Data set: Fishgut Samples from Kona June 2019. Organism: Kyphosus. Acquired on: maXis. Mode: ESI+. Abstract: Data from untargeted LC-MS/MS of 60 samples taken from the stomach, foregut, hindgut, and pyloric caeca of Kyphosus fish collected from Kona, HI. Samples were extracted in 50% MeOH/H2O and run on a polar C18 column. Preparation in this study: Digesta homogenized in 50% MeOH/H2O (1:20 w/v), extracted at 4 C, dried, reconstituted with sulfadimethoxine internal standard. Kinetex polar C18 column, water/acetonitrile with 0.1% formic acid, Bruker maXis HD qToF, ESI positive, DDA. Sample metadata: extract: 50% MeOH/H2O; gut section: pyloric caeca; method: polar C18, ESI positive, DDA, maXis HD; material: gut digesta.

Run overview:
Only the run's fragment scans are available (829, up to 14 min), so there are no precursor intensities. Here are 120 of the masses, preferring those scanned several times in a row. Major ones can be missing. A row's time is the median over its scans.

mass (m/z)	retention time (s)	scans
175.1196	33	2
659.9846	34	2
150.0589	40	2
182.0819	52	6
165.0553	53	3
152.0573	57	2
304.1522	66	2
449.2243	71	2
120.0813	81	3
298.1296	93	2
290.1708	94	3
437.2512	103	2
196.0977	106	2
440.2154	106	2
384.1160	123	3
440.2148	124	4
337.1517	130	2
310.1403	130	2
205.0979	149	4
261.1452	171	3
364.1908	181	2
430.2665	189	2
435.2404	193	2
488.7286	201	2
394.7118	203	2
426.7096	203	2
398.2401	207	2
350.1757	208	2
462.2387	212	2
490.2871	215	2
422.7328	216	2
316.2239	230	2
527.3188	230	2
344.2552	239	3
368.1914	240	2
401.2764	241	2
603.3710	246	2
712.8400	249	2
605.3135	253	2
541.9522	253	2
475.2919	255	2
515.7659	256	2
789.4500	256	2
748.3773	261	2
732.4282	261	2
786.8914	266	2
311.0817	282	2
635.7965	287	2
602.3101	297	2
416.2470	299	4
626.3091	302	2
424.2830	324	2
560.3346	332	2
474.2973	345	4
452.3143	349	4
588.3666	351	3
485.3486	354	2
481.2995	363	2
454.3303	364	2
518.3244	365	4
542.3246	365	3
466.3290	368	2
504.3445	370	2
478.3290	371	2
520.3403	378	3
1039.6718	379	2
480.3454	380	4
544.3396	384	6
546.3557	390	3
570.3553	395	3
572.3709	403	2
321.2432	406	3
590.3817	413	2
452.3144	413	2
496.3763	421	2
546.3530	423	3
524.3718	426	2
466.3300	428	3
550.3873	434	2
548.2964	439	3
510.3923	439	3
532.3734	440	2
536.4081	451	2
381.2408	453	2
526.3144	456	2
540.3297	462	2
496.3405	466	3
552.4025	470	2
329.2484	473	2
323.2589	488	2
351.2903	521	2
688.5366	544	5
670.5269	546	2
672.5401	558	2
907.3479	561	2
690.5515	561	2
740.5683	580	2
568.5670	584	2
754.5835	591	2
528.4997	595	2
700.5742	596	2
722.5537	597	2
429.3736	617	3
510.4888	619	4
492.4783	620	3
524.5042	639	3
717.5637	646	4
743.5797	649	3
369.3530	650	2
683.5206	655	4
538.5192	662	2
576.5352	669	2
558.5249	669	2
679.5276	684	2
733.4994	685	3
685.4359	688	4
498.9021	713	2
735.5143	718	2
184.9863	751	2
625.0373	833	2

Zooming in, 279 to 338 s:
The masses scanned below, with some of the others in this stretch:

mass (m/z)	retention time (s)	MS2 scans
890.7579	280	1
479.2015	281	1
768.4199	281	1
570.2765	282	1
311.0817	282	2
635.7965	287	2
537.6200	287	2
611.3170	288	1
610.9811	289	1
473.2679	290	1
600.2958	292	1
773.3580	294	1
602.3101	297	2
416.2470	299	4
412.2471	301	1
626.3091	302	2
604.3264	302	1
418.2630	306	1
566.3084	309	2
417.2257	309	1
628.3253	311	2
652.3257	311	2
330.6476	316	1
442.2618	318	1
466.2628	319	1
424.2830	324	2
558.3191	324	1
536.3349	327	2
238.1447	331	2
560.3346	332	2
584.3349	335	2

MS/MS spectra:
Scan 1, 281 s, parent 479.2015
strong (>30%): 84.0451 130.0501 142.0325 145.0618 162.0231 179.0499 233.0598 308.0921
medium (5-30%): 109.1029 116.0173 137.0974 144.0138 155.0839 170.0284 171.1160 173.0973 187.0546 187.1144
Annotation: Fragments with one fitting formula: 137.0974 C9H13O+, 130.0501 C5H8NO3+, 84.0451 C4H6NO+.

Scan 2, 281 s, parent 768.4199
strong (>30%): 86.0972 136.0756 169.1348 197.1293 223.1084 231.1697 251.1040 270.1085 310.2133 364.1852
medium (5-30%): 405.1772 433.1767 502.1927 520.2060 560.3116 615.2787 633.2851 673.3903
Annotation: Fragments with one fitting formula: 169.1348 C9H17N2O+, 86.0972 C5H12N+.

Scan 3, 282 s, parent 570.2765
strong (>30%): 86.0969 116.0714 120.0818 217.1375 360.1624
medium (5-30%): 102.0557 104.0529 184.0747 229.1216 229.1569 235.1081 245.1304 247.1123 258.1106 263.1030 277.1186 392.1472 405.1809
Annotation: Fragments with one fitting formula: 120.0818 C8H10N+, 116.0714 C5H10NO2+, 102.0557 C4H8NO2+, 86.0969 C5H12N+.

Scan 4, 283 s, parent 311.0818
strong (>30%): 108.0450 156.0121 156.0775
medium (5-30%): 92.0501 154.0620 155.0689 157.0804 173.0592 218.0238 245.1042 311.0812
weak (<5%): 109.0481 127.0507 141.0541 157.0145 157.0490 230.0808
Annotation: Likely Sulfadimethoxine, COc1cc(NS(=O)(=O)c2ccc(N)cc2)nc(OC)n1 (C12H14N4O4S, [M+H]+). Estimated probability 0.79. Class: Benzene and substituted derivatives.
Peak assignments: 311.0812 C12H15N4O4S+ precursor; 245.1042 C12H13N4O2+ (loss of H2O2S); 218.0238 C6H8N3O4S+ (piece *S(=O)(=O)Nc1cc(OC)nc(OC)n1); 156.0775 C6H10N3O2+ (piece *Nc1cc(OC)nc(OC)n1); 156.0121 C6H6NO2S+ (piece *S(=O)(=O)c1ccc(N)cc1); 154.0620 C6H8N3O2+ (piece *Nc1cc(OC)nc(OC)n1); 108.0450 C6H6NO+; 92.0501 C6H6N+ (piece *c1ccc(N)cc1)
Possible structures for C12H14N4O4S [M+H]+ (probability): Sulfadimethoxine, COc1cc(NS(=O)(=O)c2ccc(N)cc2)nc(OC)n1 0.79; sulphamoprine, COc1cc(OC)nc(NS(=O)(=O)c2ccc(N)cc2)n1 0.09; Sulfadoxine, COc1ncnc(NS(=O)(=O)c2ccc(N)cc2)c1OC 0.05; not listed 0.07

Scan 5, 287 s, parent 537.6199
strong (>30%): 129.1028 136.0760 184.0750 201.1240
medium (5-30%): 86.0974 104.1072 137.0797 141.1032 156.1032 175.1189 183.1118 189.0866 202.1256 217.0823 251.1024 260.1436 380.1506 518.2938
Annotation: Fragments with one fitting formula: 156.1032 C8H14NO2+, 141.1032 C7H13N2O+, 104.1072 C5H14NO+, 86.0974 C5H12N+.

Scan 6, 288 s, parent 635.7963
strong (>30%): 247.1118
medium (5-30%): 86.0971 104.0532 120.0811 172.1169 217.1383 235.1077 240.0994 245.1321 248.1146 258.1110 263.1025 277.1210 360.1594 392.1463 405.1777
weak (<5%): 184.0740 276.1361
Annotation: Fragments with one fitting formula: 120.0811 C8H10N+, 86.0971 C5H12N+.

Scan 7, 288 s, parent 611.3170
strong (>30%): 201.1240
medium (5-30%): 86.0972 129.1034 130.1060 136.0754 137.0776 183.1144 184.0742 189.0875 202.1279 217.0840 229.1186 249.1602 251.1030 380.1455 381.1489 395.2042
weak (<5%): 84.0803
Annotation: Fragments with one fitting formula: 129.1034 C6H13N2O+, 86.0972 C5H12N+.

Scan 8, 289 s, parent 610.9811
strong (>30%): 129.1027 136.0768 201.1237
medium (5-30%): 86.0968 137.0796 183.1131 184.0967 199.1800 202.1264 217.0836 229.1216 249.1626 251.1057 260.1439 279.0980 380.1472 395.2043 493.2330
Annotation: Fragments with one fitting formula: 136.0768 C8H10NO+, 86.0968 C5H12N+.

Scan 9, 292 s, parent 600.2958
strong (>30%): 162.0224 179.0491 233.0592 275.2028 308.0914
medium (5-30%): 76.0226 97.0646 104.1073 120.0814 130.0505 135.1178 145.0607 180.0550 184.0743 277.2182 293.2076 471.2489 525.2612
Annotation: Fragments with one fitting formula: 145.0607 C5H9N2O3+, 135.1178 C10H15+, 130.0505 C5H8NO3+, 120.0814 C8H10N+, 104.1073 C5H14NO+.

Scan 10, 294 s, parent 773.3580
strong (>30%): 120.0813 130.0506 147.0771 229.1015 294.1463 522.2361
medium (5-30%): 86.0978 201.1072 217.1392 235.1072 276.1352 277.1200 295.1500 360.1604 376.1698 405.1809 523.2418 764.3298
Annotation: Fragments with one fitting formula: 147.0771 C5H11N2O3+, 130.0506 C5H8NO3+, 120.0813 C8H10N+, 86.0978 C5H12N+.

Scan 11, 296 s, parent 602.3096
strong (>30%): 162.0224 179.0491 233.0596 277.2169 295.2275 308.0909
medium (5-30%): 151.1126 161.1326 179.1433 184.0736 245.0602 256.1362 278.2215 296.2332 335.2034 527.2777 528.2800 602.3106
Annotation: Likely formula C28H47N3O9S ([M+H]+, ion C28H48N3O9S+). Estimated probability 0.87. Class: Carboxylic acids and derivatives.
Peak assignments: 602.3106 C28H48N3O9S+ precursor; 527.2777 C26H43N2O7S+ (loss of C2H5NO2); 295.2275 C18H31O3+; 277.2169 C18H29O2+; 256.1362 C13H22NO2S+; 179.1433 C12H19O+; 162.0224 C5H8NO3S+; 161.1326 C12H17+; 151.1126 C10H15O+
Possible structures for C28H47N3O9S [M+H]+ (probability): CCCCCC(=O)CC(C=CCCCCCCCC(=O)O)SCC(NC(=O)CCC(N)C(=O)O)C(=O)NCC(=O)O (in silico) 0.19; not listed 0.81

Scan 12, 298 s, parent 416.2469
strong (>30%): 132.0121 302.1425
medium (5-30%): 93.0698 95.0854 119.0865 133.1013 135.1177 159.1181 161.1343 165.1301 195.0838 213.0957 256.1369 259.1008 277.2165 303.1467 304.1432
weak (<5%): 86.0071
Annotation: Formula candidates: C21H38NO5S+, score 0.47. Fragments with one fitting formula: 159.1181 C12H15+, 135.1177 C10H15+, 133.1013 C10H13+, 119.0865 C9H11+, 95.0854 C7H11+, 93.0698 C7H9+.

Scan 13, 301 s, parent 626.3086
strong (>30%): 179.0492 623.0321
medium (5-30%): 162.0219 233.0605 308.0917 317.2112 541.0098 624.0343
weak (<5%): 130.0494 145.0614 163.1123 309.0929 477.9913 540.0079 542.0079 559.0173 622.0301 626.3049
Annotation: Best ion formula, uncertain: C30H48N3O9S+. Much of the strong signal is not assigned to this ion.

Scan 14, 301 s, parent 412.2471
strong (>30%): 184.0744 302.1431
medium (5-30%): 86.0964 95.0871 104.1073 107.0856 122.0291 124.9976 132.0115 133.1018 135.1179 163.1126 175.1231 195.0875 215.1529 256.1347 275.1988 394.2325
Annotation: [M+H]+ of LPC 10:0, C18H38NO7P (rule-based lipid annotation).
Peak assignments: 184.0744 C5H15NO4P+; 163.1126 C11H15O+; 135.1179 C10H15+; 133.1018 C10H13+; 107.0856 C8H11+; 104.1073 C5H14NO+; 86.0964 C5H12N+

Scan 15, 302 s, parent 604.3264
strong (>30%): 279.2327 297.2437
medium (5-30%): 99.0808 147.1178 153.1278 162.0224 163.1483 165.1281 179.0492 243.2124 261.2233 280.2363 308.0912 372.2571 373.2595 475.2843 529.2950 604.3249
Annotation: Losses from the precursor: C2H5NO2 to 529.2950, C5H7NO3 to 475.2843. Fragments with one fitting formula: 163.1483 C12H19+, 147.1178 C11H15+.

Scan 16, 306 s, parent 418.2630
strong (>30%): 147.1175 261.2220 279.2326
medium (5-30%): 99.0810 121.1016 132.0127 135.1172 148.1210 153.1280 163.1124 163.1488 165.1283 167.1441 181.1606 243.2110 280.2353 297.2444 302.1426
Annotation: The ion is C21H40NO5S+. Estimated probability 0.96. Class: Fatty Acyls.
Peak assignments: 302.1426 C14H24NO4S+; 297.2444 C18H33O3+; 279.2326 C18H31O2+; 261.2220 C18H29O+; 243.2110 C18H27+; 181.1606 C12H21O+; 167.1441 C11H19O+; 165.1283 C11H17O+; 163.1488 C12H19+; 163.1124 C11H15O+; 153.1280 C10H17O+; 147.1175 C11H15+; 135.1172 C10H15+; 132.0127 C4H6NO2S+; 121.1016 C9H13+; 99.0810 C6H11O+

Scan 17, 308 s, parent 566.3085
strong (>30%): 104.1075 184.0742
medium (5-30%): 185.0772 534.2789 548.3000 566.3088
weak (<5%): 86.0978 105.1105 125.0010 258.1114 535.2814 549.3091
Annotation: Best ion formula, uncertain: C26H49NO10P+. Estimated probability 0.63.
Peak assignments: 566.3088 C26H49NO10P+ precursor; 548.3000 C26H47NO9P+ (loss of H2O); 258.1114 C8H21NO6P+; 184.0742 C5H15NO4P+; 104.1075 C5H14NO+; 86.0978 C5H12N+

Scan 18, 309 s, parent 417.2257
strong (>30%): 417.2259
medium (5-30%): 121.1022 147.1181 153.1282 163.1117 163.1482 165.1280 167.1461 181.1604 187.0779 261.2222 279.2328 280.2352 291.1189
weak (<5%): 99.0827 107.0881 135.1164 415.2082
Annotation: Best ion formula, uncertain: C22H34NaO6+. A better scan would help confirm this. Estimated probability 0.83.
Peak assignments: 417.2259 C22H34NaO6+ precursor; 279.2328 C18H31O2+; 261.2222 C18H29O+; 181.1604 C12H21O+; 165.1280 C11H17O+; 163.1482 C12H19+; 163.1117 C11H15O+; 153.1282 C10H17O+; 147.1181 C11H15+; 121.1022 C9H13+

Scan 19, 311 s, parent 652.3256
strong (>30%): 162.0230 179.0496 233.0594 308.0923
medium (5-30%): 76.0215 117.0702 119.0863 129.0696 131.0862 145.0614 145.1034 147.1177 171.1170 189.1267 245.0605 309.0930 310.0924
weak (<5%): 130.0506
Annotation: Likely formula C32H49N3O9S ([M+H]+, ion C32H50N3O9S+). Estimated probability 0.87. Class: Carboxylic acids and derivatives.
Peak assignments: 171.1170 C13H15+; 162.0230 C5H8NO3S+; 147.1177 C11H15+; 145.0614 C5H9N2O3+; 131.0862 C10H11+; 130.0506 C5H8NO3+; 129.0696 C10H9+; 119.0863 C9H11+; 117.0702 C9H9+; 76.0215 C2H6NS+
Possible structures for C32H49N3O9S [M+H]+ (probability): CCC=CCC=CCC(O)C(C=CC=CC=CCCCCCC(=O)O)SCC(NC(=O)CCC(N)C(=O)O)C(=O)NCC(=O)O (in silico) 0.11; CCCCCCCc1ccc(CC=CC(SCC(NC(=O)CCC(N)C(=O)O)C(=O)NCC(=O)O)C(O)CCCC(=O)O)cc1 0.08; CCC=CCC(=O)CC(C=CCC=CCC=CCCCCCC(=O)O)SCC(NC(=O)CCC(N)C(=O)O)C(=O)NCC(=O)O 0.04; CCC=CCC=CC(CC(=O)CC=CCC=CCCCCCC(=O)O)SCC(NC(=O)CCC(N)C(=O)O)C(=O)NCC(=O)O 0.03; not listed 0.74

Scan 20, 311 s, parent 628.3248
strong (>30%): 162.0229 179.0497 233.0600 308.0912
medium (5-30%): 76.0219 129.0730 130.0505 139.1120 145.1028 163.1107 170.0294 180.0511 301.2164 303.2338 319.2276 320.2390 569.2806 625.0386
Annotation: Fragments with one fitting formula: 145.1028 C11H13+, 130.0505 C5H8NO3+.

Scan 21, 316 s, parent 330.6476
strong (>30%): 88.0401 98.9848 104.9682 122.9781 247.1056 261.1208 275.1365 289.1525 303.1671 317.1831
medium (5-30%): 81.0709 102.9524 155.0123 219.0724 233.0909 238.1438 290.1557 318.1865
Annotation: Fragments with one fitting formula: 88.0401 C3H6NO2+, 81.0709 C6H9+.

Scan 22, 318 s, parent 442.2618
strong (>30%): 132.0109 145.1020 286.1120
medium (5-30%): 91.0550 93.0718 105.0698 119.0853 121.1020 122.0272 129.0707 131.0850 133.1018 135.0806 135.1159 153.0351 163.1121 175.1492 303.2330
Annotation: Best ion formula, uncertain: C23H40NO5S+. Estimated probability 0.54.
Peak assignments: 303.2330 C20H31O2+; 286.1120 C13H20NO4S+; 175.1492 C13H19+; 163.1121 C11H15O+; 145.1020 C11H13+; 135.0806 C9H11O+; 133.1018 C10H13+; 129.0707 C10H9+; 122.0272 C3H8NO2S+; 121.1020 C9H13+; 119.0853 C9H11+; 105.0698 C8H9+; 91.0550 C7H7+

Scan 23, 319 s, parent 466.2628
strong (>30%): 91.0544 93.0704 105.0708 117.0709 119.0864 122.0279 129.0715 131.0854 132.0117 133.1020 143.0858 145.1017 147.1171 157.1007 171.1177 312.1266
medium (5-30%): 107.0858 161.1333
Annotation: Likely formula C25H39NO5S ([M+H]+, ion C25H40NO5S+). Estimated probability 0.75.
Peak assignments: 312.1266 C15H22NO4S+; 171.1177 C13H15+; 161.1333 C12H17+; 147.1171 C11H15+; 145.1017 C11H13+; 143.0858 C11H11+; 133.1020 C10H13+; 132.0117 C4H6NO2S+; 131.0854 C10H11+; 122.0279 C3H8NO2S+; 119.0864 C9H11+; 117.0709 C9H9+; 107.0858 C8H11+; 105.0708 C8H9+; 93.0704 C7H9+; 91.0544 C7H7+

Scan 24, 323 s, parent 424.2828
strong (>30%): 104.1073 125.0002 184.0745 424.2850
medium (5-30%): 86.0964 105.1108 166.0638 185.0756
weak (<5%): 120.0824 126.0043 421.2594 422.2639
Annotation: A weak lead: LPC O-12:1, C20H42NO6P, [M+H]+. Estimated probability 0.61.
Peak assignments: 424.2850 C20H43NO6P+ precursor; 184.0745 C5H15NO4P+; 166.0638 C5H13NO3P+; 125.0002 C2H6O4P+; 104.1073 C5H14NO+; 86.0964 C5H12N+

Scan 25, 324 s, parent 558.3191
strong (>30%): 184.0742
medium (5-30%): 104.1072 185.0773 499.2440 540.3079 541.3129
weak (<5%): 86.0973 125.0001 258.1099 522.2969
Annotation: Likely formula C28H48NO8P ([M+H]+, ion C28H49NO8P+). Estimated probability 0.90. Class: Glycerophospholipids.
Peak assignments: 540.3079 C28H47NO7P+ (loss of H2O); 184.0742 C5H15NO4P+; 104.1072 C5H14NO+; 86.0973 C5H12N+

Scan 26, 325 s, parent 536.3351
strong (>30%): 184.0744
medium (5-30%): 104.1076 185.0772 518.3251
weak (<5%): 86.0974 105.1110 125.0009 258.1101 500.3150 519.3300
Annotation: Likely formula C26H50NO8P ([M+H]+, ion C26H51NO8P+). Estimated probability 0.80. Class: Glycerophospholipids.
Peak assignments: 518.3251 C26H49NO7P+ (loss of H2O); 184.0744 C5H15NO4P+; 104.1076 C5H14NO+

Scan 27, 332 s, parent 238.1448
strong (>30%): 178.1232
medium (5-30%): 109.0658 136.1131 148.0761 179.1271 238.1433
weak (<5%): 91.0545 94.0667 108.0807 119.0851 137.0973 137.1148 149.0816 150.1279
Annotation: Likely formula C13H19NO3 ([M+H]+, ion C13H20NO3+). Estimated probability 0.86.
Peak assignments: 238.1433 C13H20NO3+ precursor; 178.1232 C11H16NO+ (loss of C2H4O2); 150.1279 C10H16N+ (loss of C3H4O3); 148.0761 C9H10NO+ (loss of C4H10O2); 136.1131 C9H14N+; 109.0658 C7H9O+

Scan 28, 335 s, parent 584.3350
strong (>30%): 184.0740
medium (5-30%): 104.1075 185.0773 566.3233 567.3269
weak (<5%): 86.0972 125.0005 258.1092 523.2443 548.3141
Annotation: Likely formula C30H50NO8P ([M+H]+, ion C30H51NO8P+). Estimated probability 0.95. Class: Glycerophospholipids.
Peak assignments: 566.3233 C30H49NO7P+ (loss of H2O); 184.0740 C5H15NO4P+; 125.0005 C2H6O4P+; 104.1075 C5H14NO+; 86.0972 C5H12N+

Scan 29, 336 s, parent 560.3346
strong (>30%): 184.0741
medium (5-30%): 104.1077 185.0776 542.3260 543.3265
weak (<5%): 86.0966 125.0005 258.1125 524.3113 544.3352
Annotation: Likely formula C28H50NO8P ([M+H]+, ion C28H51NO8P+). Estimated probability 0.99. Class: Glycerophospholipids.
Peak assignments: 542.3260 C28H49NO7P+ (loss of H2O); 184.0741 C5H15NO4P+; 125.0005 C2H6O4P+; 104.1077 C5H14NO+; 86.0966 C5H12N+

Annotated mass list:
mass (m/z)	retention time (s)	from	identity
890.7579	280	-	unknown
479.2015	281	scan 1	unknown
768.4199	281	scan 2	unknown
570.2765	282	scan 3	unknown
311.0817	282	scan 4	likely Sulfadimethoxine, C12H14N4O4S [M+H]+, often an added standard
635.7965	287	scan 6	unknown
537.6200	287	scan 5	unknown
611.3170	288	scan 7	unknown
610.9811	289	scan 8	unknown
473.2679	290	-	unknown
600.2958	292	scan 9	unknown
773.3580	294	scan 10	unknown
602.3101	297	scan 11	probably C28H47N3O9S [M+H]+
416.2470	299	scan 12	unknown
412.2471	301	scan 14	LPC 10:0, C18H38NO7P [M+H]+
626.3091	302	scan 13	tentatively C30H48N3O9S+ (the spectrum may be mixed)
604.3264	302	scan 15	unknown
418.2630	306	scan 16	C21H40NO5S+
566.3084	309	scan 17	tentatively C26H49NO10P+
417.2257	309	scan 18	tentatively C22H34NaO6+
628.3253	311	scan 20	unknown
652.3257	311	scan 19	probably C32H49N3O9S [M+H]+
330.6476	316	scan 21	unknown
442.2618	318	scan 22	tentatively C23H40NO5S+
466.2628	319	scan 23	probably C25H39NO5S [M+H]+
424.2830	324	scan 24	tentatively LPC O-12:1, C20H42NO6P [M+H]+
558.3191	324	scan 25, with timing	probably C28H48NO8P [M+H]+, though it may just be [M+Na]+ of the molecule that gives 536.3349 (C26H50NO8P)
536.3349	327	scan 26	probably C26H50NO8P [M+H]+
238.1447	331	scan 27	probably C13H19NO3 [M+H]+
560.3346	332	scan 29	probably C28H50NO8P [M+H]+
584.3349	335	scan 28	probably C30H50NO8P [M+H]+